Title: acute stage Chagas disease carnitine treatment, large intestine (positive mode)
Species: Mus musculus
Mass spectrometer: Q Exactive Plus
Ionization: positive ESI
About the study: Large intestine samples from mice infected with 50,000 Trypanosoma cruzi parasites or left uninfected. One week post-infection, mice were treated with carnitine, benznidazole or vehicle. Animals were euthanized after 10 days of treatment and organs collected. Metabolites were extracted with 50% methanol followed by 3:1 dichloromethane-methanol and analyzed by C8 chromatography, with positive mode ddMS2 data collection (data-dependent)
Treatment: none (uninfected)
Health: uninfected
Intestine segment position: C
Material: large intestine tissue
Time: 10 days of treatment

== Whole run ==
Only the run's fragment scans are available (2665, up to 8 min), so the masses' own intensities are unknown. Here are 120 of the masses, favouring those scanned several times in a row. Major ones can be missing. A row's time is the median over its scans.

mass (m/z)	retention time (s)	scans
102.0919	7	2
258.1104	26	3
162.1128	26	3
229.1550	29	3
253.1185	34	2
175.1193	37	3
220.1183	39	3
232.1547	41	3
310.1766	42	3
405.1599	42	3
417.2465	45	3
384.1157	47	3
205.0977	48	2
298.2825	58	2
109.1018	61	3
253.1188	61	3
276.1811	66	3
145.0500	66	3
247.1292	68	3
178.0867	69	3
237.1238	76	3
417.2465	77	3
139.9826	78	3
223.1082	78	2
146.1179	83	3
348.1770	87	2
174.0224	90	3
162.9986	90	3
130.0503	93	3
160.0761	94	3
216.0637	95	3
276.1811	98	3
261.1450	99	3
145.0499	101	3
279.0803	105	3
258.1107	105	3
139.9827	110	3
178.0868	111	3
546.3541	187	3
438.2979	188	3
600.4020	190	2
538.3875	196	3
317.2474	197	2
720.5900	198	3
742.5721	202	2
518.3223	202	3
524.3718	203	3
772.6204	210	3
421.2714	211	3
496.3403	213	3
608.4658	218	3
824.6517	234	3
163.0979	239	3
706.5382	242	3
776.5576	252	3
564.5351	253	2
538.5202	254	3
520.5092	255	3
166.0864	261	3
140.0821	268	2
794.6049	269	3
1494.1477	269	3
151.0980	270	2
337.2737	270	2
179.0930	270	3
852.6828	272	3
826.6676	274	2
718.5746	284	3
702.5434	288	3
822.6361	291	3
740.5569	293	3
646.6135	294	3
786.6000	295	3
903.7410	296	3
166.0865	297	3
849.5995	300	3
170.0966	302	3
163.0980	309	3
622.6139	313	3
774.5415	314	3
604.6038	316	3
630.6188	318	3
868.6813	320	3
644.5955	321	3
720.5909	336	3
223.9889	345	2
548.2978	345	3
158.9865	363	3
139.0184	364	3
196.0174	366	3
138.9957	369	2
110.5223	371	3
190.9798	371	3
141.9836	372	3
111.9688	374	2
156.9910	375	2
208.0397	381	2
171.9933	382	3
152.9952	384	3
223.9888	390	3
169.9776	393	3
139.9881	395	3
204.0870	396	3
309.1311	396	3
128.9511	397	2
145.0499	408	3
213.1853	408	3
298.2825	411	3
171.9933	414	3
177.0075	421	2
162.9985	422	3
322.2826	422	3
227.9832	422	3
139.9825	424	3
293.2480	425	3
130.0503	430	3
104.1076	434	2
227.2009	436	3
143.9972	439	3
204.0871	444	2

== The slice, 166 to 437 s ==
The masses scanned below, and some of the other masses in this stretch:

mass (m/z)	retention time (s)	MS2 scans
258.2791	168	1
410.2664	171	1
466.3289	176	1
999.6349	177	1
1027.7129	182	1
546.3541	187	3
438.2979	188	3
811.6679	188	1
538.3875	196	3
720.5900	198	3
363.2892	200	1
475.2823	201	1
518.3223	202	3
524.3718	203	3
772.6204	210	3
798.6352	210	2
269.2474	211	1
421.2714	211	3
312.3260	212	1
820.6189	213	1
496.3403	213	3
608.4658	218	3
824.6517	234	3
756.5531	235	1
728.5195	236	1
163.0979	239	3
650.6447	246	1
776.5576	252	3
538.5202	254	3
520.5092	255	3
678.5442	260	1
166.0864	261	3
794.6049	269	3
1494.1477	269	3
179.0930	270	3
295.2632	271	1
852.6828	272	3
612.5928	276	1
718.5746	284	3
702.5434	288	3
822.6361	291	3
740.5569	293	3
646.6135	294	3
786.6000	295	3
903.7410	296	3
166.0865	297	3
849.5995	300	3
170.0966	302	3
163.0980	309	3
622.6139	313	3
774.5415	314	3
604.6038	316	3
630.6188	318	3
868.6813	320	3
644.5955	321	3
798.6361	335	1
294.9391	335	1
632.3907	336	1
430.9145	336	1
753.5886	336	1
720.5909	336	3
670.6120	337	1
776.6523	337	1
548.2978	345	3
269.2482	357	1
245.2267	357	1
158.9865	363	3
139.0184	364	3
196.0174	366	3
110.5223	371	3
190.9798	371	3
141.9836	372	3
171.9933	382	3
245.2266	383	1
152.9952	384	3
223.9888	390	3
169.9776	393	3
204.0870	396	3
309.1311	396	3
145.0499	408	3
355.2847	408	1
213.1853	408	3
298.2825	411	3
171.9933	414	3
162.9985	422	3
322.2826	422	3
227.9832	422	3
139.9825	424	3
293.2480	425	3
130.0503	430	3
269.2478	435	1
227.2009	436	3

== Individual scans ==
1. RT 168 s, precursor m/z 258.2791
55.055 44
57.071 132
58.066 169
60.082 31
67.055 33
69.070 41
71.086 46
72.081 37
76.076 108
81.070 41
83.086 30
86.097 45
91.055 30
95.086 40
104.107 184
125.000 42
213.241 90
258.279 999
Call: Best ion formula, uncertain: C16H36NO+.
Assigned peaks: 258.279 precursor; 104.107 C5H14NO+; 95.086 C7H11+; 86.097 C5H12N+; 83.086 C6H11+; 81.070 C6H9+; 76.076 C3H10NO+; 72.081 C4H10N+; 71.086 C5H11+; 69.070 C5H9+; 67.055 C5H7+; 60.082 C3H10N+; 58.066 C3H8N+; 57.071 C4H9+; 55.055 C4H7+

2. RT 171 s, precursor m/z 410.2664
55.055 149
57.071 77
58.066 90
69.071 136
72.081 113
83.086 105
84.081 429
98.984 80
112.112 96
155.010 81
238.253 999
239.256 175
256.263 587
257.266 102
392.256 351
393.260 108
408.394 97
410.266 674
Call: Lipid LPE O-14:1 (C19H40NO6P, [M+H]+); chains and positions are not fixed.
Assigned peaks: 410.266 precursor; 392.256 C19H39NO5P+ (H2O lost); 256.263 C16H34NO+; 238.253 C16H32N+; 155.010 C3H8O5P+; 112.112 C7H14N+; 98.984 H4O4P+; 84.081 C5H10N+; 83.086 C6H11+; 72.081 C4H10N+; 69.071 C5H9+; 58.066 C3H8N+; 57.071 C4H9+; 55.055 C4H7+

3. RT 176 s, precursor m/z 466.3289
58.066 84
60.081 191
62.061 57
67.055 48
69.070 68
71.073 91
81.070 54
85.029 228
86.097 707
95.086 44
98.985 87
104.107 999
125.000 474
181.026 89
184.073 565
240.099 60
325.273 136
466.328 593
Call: Lipid LPC O-15:1 (C23H48NO6P, [M+H]+); chains and positions are not fixed.
Assigned peaks: 466.328 precursor; 325.273 C20H37O3+; 240.099 C8H19NO5P+; 184.073 C5H15NO4P+; 181.026 C5H10O5P+; 125.000 C2H6O4P+; 104.107 C5H14NO+; 98.985 H4O4P+; 95.086 C7H11+; 86.097 C5H12N+; 85.029 C4H5O2+; 81.070 C6H9+; 69.070 C5H9+; 67.055 C5H7+; 62.061 C2H8NO+; 60.081 C3H10N+; 58.066 C3H8N+

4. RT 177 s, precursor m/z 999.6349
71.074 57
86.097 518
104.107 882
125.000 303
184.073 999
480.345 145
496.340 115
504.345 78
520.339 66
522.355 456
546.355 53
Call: Best ion formula, uncertain: C47H98N2NaO14P2+. Another ion of the same compound would help confirm this.
Assigned peaks: 104.107 C5H14NO+; 86.097 C5H12N+

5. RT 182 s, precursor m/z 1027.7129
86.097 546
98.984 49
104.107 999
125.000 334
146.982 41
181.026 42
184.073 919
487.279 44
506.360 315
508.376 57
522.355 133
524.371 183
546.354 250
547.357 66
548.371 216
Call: By mass alone: 104.107 C5H14NO+, 86.097 C5H12N+. Often a marker: 104.107 (choline); isomers are possible. No confident formula. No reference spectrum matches.

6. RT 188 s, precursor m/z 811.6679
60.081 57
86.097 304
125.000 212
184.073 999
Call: [M+H]+ of SM 42:3;O2, C47H91N2O6P (rule-based lipid annotation). Only the total of carbons and double bonds is known.
Assigned peaks: 184.073 C5H15NO4P+; 125.000 C2H6O4P+; 86.097 C5H12N+; 60.081 C3H10N+

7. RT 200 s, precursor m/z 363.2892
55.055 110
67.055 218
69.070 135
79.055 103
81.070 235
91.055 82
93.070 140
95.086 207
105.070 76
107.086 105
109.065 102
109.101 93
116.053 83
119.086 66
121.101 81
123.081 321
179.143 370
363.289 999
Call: Composition C23H39O3+; not identified further.
Assigned peaks: 363.289 precursor; 179.143 C12H19O+; 123.081 C8H11O+; 121.101 C9H13+; 119.086 C9H11+; 109.101 C8H13+; 109.065 C7H9O+; 107.086 C8H11+; 105.070 C8H9+; 95.086 C7H11+; 93.070 C7H9+; 91.055 C7H7+; 81.070 C6H9+; 79.055 C6H7+; 69.070 C5H9+; 67.055 C5H7+; 55.055 C4H7+

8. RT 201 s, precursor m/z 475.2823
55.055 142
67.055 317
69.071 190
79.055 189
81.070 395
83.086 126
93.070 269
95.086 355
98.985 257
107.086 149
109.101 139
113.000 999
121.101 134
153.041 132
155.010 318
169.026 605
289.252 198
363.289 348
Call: C24H44O7P+; most likely C24H43O7P as [M+H]+. No structure assigned. Likely class: Glycerophospholipids.
Assigned peaks: 363.289 C23H39O3+; 289.252 C20H33O+; 169.026 C4H10O5P+; 155.010 C3H8O5P+; 121.101 C9H13+; 113.000 CH6O4P+; 109.101 C8H13+; 107.086 C8H11+; 98.985 H4O4P+; 95.086 C7H11+; 93.070 C7H9+; 83.086 C6H11+; 81.070 C6H9+; 79.055 C6H7+; 69.071 C5H9+; 67.055 C5H7+; 55.055 C4H7+
Possible structures for C24H43O7P [M+H]+ (probability): CCCCCC=CCC=CCC=CCCCCCCC(=O)OCC(O)COP(=O)(O)OC (in silico) 0.16; something else 0.84

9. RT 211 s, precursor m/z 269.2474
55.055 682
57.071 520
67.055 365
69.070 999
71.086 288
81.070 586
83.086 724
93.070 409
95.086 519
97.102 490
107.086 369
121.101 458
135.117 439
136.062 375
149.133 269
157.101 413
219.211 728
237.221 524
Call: Composition C17H33O2+; not identified further.
Assigned peaks: 237.221 C16H29O+ (CH4O lost); 219.211 C16H27+; 135.117 C10H15+; 121.101 C9H13+; 107.086 C8H11+; 97.102 C7H13+; 95.086 C7H11+; 93.070 C7H9+; 83.086 C6H11+; 81.070 C6H9+; 71.086 C5H11+; 69.070 C5H9+; 67.055 C5H7+; 57.071 C4H9+; 55.055 C4H7+
Possible structures for C17H34O3 [M+H-H2O]+ (probability): methyl 7-hydroxyhexadecanoate, CCCCCCCCCC(O)CCCCCC(=O)OC 0.07; methyl 10-hydroxyhexadecanoate, CCCCCCC(O)CCCCCCCCC(=O)OC 0.07; methyl 8-hydroxyhexadecanoate, CCCCCCCCC(O)CCCCCCC(=O)OC 0.06; methyl 6-hydroxyhexadecanoate, CCCCCCCCCCC(O)CCCCC(=O)OC 0.05; methyl 9-hydroxyhexadecanoate, CCCCCCCC(O)CCCCCCCC(=O)OC 0.03; something else 0.72

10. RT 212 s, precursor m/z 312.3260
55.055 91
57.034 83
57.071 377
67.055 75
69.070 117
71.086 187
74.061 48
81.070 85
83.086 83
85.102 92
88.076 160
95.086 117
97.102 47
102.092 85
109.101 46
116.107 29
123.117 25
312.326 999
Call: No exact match. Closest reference: FA 20:0 ([M+H]+ 313.3101), shifted by -0.9840 (+HN -O). That gives C20H41NO ([M+H]+). Reads as O replaced by NH (such as acid to amide). Treat the relationship as a lead only.
Assigned peaks: 312.326 precursor; 102.092 C5H12NO+; 97.102 C7H13+; 95.086 C7H11+; 88.076 C4H10NO+; 85.102 C6H13+; 83.086 C6H11+; 81.070 C6H9+; 71.086 C5H11+; 69.070 C5H9+; 57.071 C4H9+; 55.055 C4H7+

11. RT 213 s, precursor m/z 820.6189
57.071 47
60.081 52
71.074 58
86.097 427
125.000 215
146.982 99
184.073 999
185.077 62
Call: Composition C46H88NNaO7P+; not identified further. Another ion of the same compound would help confirm this.
Assigned peaks: 146.982 C2H5NaO4P+; 86.097 C5H12N+; 60.081 C3H10N+; 57.071 C4H9+

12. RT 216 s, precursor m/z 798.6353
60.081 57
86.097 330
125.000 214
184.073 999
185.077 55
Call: Level 3: PC O-38:3 | C46H88NO7P | [M+H]+.
Assigned peaks: 184.073 C5H15NO4P+; 125.000 C2H6O4P+; 86.097 C5H12N+; 60.081 C3H10N+

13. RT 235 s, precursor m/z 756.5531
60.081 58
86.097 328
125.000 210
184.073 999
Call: Lipid PC 34:3 (C42H78NO8P, [M+H]+); chains and positions are not fixed.
Assigned peaks: 184.073 C5H15NO4P+; 125.000 C2H6O4P+; 86.097 C5H12N+; 60.081 C3H10N+

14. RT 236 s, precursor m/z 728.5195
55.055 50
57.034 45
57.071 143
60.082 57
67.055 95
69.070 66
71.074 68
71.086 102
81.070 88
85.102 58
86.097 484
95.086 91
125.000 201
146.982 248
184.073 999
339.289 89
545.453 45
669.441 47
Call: C40H75NO8P+; most likely C40H74NO8P as [M+H]+. No structure assigned.
Assigned peaks: 339.289 C21H39O3+; 184.073 C5H15NO4P+; 125.000 C2H6O4P+; 95.086 C7H11+; 86.097 C5H12N+; 85.102 C6H13+; 81.070 C6H9+; 71.086 C5H11+; 69.070 C5H9+; 67.055 C5H7+; 60.082 C3H10N+; 57.071 C4H9+; 57.034 C3H5O+; 55.055 C4H7+

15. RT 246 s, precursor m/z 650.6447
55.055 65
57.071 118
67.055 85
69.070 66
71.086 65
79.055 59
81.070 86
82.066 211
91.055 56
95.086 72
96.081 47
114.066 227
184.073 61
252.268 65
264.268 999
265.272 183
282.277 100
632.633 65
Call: C42H84NO3+; most likely C42H83NO3 as [M+H]+. No structure assigned. Likely class: Sphingolipids.
Assigned peaks: 632.633 C42H82NO2+ (H2O lost); 264.268 C18H34N+; 96.081 C6H10N+; 95.086 C7H11+; 91.055 C7H7+; 82.066 C5H8N+; 81.070 C6H9+; 79.055 C6H7+; 71.086 C5H11+; 69.070 C5H9+; 67.055 C5H7+; 57.071 C4H9+; 55.055 C4H7+

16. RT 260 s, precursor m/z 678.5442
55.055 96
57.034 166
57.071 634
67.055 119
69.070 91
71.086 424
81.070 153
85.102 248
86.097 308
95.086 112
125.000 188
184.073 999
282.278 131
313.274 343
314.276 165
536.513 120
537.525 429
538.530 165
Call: Composition C37H77NO7P+; not identified further.
Assigned peaks: 537.525 C35H69O3+; 313.274 C19H37O3+; 184.073 C5H15NO4P+; 125.000 C2H6O4P+; 95.086 C7H11+; 86.097 C5H12N+; 85.102 C6H13+; 81.070 C6H9+; 71.086 C5H11+; 69.070 C5H9+; 67.055 C5H7+; 57.071 C4H9+; 57.034 C3H5O+; 55.055 C4H7+

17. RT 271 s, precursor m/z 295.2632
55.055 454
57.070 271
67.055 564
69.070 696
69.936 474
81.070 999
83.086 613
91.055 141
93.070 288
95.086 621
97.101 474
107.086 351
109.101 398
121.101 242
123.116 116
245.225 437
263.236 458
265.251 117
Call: Tentatively the lipid FA 18:1;O methyl ester (C19H36O3, [M+H-H2O]+).
Assigned peaks: 263.236 C18H31O+ (CH4O lost); 123.116 C9H15+; 121.101 C9H13+; 109.101 C8H13+; 107.086 C8H11+; 97.101 C7H13+; 95.086 C7H11+; 93.070 C7H9+; 91.055 C7H7+; 83.086 C6H11+; 81.070 C6H9+; 69.070 C5H9+; 67.055 C5H7+; 57.070 C4H9+; 55.055 C4H7+

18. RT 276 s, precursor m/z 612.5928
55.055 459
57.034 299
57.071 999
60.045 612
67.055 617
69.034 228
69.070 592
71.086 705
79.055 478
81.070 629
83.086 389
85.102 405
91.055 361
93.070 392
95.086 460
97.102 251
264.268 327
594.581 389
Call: Probably Cer 38:0;O3, C38H77NO4, as [M+H]+.
Assigned peaks: 594.581 C38H76NO3+ (H2O lost); 264.268 C18H34N+; 97.102 C7H13+; 95.086 C7H11+; 93.070 C7H9+; 91.055 C7H7+; 85.102 C6H13+; 83.086 C6H11+; 81.070 C6H9+; 79.055 C6H7+; 71.086 C5H11+; 69.070 C5H9+; 69.034 C4H5O+; 67.055 C5H7+; 60.045 C2H6NO+; 57.071 C4H9+; 57.034 C3H5O+; 55.055 C4H7+

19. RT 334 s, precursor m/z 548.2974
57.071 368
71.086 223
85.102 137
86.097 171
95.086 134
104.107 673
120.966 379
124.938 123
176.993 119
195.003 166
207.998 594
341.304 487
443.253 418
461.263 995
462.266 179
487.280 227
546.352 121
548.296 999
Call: Composition C24H48NNaO9P+; not identified further.
Assigned peaks: 548.296 precursor; 487.280 C23H45NaO7P+ (CH3NO2 lost); 341.304 C21H41O3+; 207.998 C3H8NNaO6P+; 195.003 C3H9NaO6P+; 176.993 C3H7NaO5P+; 104.107 C5H14NO+; 95.086 C7H11+; 86.097 C5H12N+; 85.102 C6H13+; 71.086 C5H11+; 57.071 C4H9+

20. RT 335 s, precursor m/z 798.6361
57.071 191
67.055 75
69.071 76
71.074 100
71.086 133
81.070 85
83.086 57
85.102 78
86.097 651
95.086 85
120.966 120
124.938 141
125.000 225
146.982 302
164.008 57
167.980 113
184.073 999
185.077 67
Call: Probably PC O-38:3, C46H88NO7P, as [M+H]+. This scan alone may not settle the call.
Assigned peaks: 184.073 C5H15NO4P+; 125.000 C2H6O4P+; 95.086 C7H11+; 86.097 C5H12N+; 85.102 C6H13+; 83.086 C6H11+; 81.070 C6H9+; 71.086 C5H11+; 69.071 C5H9+; 67.055 C5H7+; 57.071 C4H9+

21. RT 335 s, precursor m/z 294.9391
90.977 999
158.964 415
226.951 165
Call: Reads as salt cluster ion.

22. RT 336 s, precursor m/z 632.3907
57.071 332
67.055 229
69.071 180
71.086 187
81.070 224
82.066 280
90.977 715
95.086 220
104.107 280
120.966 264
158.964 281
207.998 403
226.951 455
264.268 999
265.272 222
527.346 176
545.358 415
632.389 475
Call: Tentatively the lipid LPS 24:0 (C30H60NO9P, [M+Na]+). Another ion of the same compound would help confirm this.
Assigned peaks: 632.389 precursor; 545.358 C27H55NaO7P+ (C3H5NO2 lost); 207.998 C3H8NNaO6P+; 104.107 C5H14NO+; 95.086 C7H11+; 82.066 C5H8N+; 81.070 C6H9+; 71.086 C5H11+; 69.071 C5H9+; 67.055 C5H7+; 57.071 C4H9+

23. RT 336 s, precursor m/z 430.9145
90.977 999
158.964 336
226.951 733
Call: Reads as salt cluster ion.

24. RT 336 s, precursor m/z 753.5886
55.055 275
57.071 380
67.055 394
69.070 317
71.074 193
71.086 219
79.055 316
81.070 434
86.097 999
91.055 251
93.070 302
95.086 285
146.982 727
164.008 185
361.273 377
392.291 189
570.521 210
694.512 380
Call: Composition C41H83N2NaO6P+; not identified further. This scan alone may not settle the call.
Assigned peaks: 570.521 C36H69NNaO2+; 146.982 C2H5NaO4P+; 95.086 C7H11+; 93.070 C7H9+; 91.055 C7H7+; 86.097 C5H12N+; 81.070 C6H9+; 79.055 C6H7+; 71.086 C5H11+; 69.070 C5H9+; 67.055 C5H7+; 57.071 C4H9+; 55.055 C4H7+

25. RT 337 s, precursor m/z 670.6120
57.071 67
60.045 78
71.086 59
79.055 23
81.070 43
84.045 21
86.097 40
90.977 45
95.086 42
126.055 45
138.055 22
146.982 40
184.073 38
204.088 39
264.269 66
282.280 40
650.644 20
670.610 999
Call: By mass alone: 95.086 C7H11+, 86.097 C5H12N+, 84.045 C4H6NO+, 81.070 C6H9+, 79.055 C6H7+, 71.086 C5H11+, 60.045 C2H6NO+, 57.071 C4H9+. Often a marker: 84.045 (glutamate or glutamine fragment); isomers are possible. Formula candidates: C44H80NO3+ 0.43. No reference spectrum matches.

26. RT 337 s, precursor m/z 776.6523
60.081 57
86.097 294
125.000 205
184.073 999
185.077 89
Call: Probably PC O-36:0, C44H90NO7P, as [M+H]+.
Assigned peaks: 184.073 C5H15NO4P+; 125.000 C2H6O4P+; 86.097 C5H12N+; 60.081 C3H10N+

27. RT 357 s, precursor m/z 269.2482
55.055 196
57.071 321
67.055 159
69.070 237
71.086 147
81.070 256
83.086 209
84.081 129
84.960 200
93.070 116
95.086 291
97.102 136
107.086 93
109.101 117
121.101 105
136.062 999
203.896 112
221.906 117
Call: By mass alone: 109.101 C8H13+, 97.102 C7H13+, 95.086 C7H11+, 83.086 C6H11+, 81.070 C6H9+, 71.086 C5H11+, 69.070 C5H9+, 67.055 C5H7+, 57.071 C4H9+, 55.055 C4H7+. No confident formula. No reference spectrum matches.

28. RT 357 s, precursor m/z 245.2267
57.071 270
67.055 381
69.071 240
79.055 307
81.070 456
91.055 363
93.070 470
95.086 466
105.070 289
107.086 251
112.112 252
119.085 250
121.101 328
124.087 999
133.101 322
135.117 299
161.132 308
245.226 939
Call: By mass alone: 135.117 C10H15+, 133.101 C10H13+, 121.101 C9H13+, 119.085 C9H11+, 107.086 C8H11+, 105.070 C8H9+, 95.086 C7H11+, 93.070 C7H9+, 91.055 C7H7+, 81.070 C6H9+, 79.055 C6H7+, 69.071 C5H9+, 67.055 C5H7+, 57.071 C4H9+. Often a marker: 91.055 (benzyl or tropylium); isomers are possible. No confident formula. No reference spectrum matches.

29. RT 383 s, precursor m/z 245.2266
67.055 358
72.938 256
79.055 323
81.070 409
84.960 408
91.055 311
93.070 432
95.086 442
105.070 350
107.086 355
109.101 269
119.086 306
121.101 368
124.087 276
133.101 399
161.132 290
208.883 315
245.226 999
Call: Precursor ion composition C18H29+; no structure assigned.
Assigned peaks: 245.226 precursor; 161.132 C12H17+ (C6H12 lost); 133.101 C10H13+; 121.101 C9H13+; 119.086 C9H11+; 109.101 C8H13+; 107.086 C8H11+; 105.070 C8H9+; 95.086 C7H11+; 93.070 C7H9+; 91.055 C7H7+; 81.070 C6H9+; 79.055 C6H7+; 67.055 C5H7+

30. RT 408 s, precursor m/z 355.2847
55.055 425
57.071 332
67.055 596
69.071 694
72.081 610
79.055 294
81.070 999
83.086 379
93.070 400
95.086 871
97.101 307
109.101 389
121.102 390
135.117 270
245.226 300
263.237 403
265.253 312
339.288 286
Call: C21H39O4+; most likely C21H38O4 as [M+H]+. No structure assigned.
Assigned peaks: 265.253 C18H33O+ (C3H6O3 lost); 263.237 C18H31O+ (C3H8O3 lost); 245.226 C18H29+; 135.117 C10H15+; 121.102 C9H13+; 109.101 C8H13+; 97.101 C7H13+; 95.086 C7H11+; 93.070 C7H9+; 83.086 C6H11+; 81.070 C6H9+; 79.055 C6H7+; 69.071 C5H9+; 67.055 C5H7+; 57.071 C4H9+; 55.055 C4H7+

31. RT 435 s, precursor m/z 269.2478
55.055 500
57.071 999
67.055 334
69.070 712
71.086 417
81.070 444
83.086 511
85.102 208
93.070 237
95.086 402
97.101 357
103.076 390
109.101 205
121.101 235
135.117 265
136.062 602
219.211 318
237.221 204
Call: Composition C17H33O2+; not identified further. Likely class: Fatty Acyls.
Assigned peaks: 237.221 C16H29O+ (CH4O lost); 219.211 C16H27+; 135.117 C10H15+; 121.101 C9H13+; 109.101 C8H13+; 103.076 C5H11O2+; 97.101 C7H13+; 95.086 C7H11+; 93.070 C7H9+; 85.102 C6H13+; 83.086 C6H11+; 81.070 C6H9+; 71.086 C5H11+; 69.070 C5H9+; 67.055 C5H7+; 57.071 C4H9+; 55.055 C4H7+
Possible structures for C17H34O3 [M+H-H2O]+ (probability): methyl 7-hydroxyhexadecanoate, CCCCCCCCCC(O)CCCCCC(=O)OC 0.07; methyl 10-hydroxyhexadecanoate, CCCCCCC(O)CCCCCCCCC(=O)OC 0.07; methyl 8-hydroxyhexadecanoate, CCCCCCCCC(O)CCCCCCC(=O)OC 0.06; methyl 6-hydroxyhexadecanoate, CCCCCCCCCCC(O)CCCCC(=O)OC 0.05; methyl 9-hydroxyhexadecanoate, CCCCCCCC(O)CCCCCCCC(=O)OC 0.03; something else 0.72

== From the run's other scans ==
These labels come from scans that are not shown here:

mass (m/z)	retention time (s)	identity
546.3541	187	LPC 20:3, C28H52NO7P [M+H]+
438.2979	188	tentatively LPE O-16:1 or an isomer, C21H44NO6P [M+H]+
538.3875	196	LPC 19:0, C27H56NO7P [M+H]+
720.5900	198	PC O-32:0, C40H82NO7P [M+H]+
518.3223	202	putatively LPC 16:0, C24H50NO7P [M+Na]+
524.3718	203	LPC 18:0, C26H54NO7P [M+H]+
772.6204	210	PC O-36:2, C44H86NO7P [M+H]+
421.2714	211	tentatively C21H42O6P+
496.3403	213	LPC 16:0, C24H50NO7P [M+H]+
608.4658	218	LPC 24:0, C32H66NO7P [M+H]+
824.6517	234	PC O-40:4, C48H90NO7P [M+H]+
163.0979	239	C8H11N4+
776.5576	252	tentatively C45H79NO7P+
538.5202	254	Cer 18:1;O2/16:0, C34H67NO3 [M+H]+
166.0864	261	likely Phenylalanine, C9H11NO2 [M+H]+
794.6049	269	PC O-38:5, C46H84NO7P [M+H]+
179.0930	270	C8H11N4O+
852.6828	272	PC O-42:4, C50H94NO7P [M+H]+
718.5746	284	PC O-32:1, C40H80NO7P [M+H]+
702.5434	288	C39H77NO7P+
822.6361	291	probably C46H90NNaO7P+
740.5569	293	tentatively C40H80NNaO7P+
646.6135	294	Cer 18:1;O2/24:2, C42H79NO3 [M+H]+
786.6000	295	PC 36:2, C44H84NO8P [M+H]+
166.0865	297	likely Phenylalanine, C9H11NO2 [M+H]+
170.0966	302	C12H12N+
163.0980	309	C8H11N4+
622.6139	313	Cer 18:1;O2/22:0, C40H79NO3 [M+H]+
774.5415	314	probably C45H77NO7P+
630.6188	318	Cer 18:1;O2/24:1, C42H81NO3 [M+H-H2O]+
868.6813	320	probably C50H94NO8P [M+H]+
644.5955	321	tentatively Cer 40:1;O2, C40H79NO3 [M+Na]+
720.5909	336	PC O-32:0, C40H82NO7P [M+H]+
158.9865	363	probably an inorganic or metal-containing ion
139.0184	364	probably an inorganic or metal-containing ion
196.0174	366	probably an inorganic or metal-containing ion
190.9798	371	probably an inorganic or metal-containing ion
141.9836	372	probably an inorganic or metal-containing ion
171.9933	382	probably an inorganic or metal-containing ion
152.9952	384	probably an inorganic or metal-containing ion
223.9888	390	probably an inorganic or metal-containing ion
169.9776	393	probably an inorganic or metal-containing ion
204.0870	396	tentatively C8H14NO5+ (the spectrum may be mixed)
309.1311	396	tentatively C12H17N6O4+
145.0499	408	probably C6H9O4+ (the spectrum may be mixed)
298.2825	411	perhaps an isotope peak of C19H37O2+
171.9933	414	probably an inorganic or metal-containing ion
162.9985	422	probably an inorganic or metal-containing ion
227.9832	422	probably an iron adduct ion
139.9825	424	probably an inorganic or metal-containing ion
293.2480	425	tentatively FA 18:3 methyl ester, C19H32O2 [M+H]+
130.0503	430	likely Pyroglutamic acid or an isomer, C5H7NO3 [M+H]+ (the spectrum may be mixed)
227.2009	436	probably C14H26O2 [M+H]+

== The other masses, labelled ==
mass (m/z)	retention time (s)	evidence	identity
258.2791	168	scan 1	tentatively C16H36NO+
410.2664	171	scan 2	LPE O-14:1, C19H40NO6P [M+H]+
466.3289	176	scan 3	LPC O-15:1, C23H48NO6P [M+H]+
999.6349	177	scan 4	tentatively C47H98N2NaO14P2+
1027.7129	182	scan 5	unknown
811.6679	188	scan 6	SM 42:3;O2, C47H91N2O6P [M+H]+
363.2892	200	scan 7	C23H39O3+
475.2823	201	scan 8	probably C24H43O7P [M+H]+
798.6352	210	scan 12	PC O-38:3, C46H88NO7P [M+H]+
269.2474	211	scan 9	C17H33O2+
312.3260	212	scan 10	probably C20H41NO [M+H]+
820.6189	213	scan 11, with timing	probably [M+Na]+ of the molecule that gives 798.6352 (PC O-38:3)
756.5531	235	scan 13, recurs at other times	PC 34:3, C42H78NO8P [M+H]+ (perhaps background, or a peak's tail)
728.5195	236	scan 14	probably C40H74NO8P [M+H]+
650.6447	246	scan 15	probably C42H83NO3 [M+H]+
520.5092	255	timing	probably [M+H-H2O]+ of the molecule that gives 538.5202 (Cer 18:1;O2/16:0)
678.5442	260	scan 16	C37H77NO7P+
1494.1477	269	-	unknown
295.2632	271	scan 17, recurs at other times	tentatively FA 18:1;O methyl ester, C19H36O3 [M+H-H2O]+ (perhaps background, or a peak's tail)
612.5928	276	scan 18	likely Cer 38:0;O3, C38H77NO4 [M+H]+
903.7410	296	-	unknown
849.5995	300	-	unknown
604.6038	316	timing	probably [M+H-H2O]+ of the molecule that gives 622.6139 (Cer 18:1;O2/22:0)
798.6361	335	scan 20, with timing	likely PC O-38:3, C46H88NO7P [M+H]+, though it may just be [M+Na]+ of the molecule that gives 776.6523 (likely PC O-36:0)
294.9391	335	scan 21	probably a salt cluster ion
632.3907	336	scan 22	tentatively LPS 24:0, C30H60NO9P [M+Na]+
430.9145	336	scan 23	probably a salt cluster ion
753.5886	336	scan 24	probably C41H83N2NaO6P+
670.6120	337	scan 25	unknown
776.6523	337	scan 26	likely PC O-36:0, C44H90NO7P [M+H]+
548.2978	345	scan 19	C24H48NNaO9P+
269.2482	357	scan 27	unknown
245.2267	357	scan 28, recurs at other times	unknown (perhaps background, or a peak's tail)
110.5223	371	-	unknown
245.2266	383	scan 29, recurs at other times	C18H29+ (perhaps background, or a peak's tail)
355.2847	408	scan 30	probably C21H38O4 [M+H]+
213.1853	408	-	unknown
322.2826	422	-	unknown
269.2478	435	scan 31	C17H33O2+

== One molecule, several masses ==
- At 210 s, 2 masses probably come from one molecule, PC O-38:3 (C46H88NO7P): 798.6352 [M+H]+ and 820.6189 [M+Na]+.
- At 254 s, 2 masses probably come from one molecule, Cer 18:1;O2/16:0 (C34H67NO3): 538.5202 [M+H]+ and 520.5092 [M+H-H2O]+.
- At 313 s, 2 masses probably come from one molecule, Cer 18:1;O2/22:0 (C40H79NO3): 622.6139 [M+H]+ and 604.6038 [M+H-H2O]+.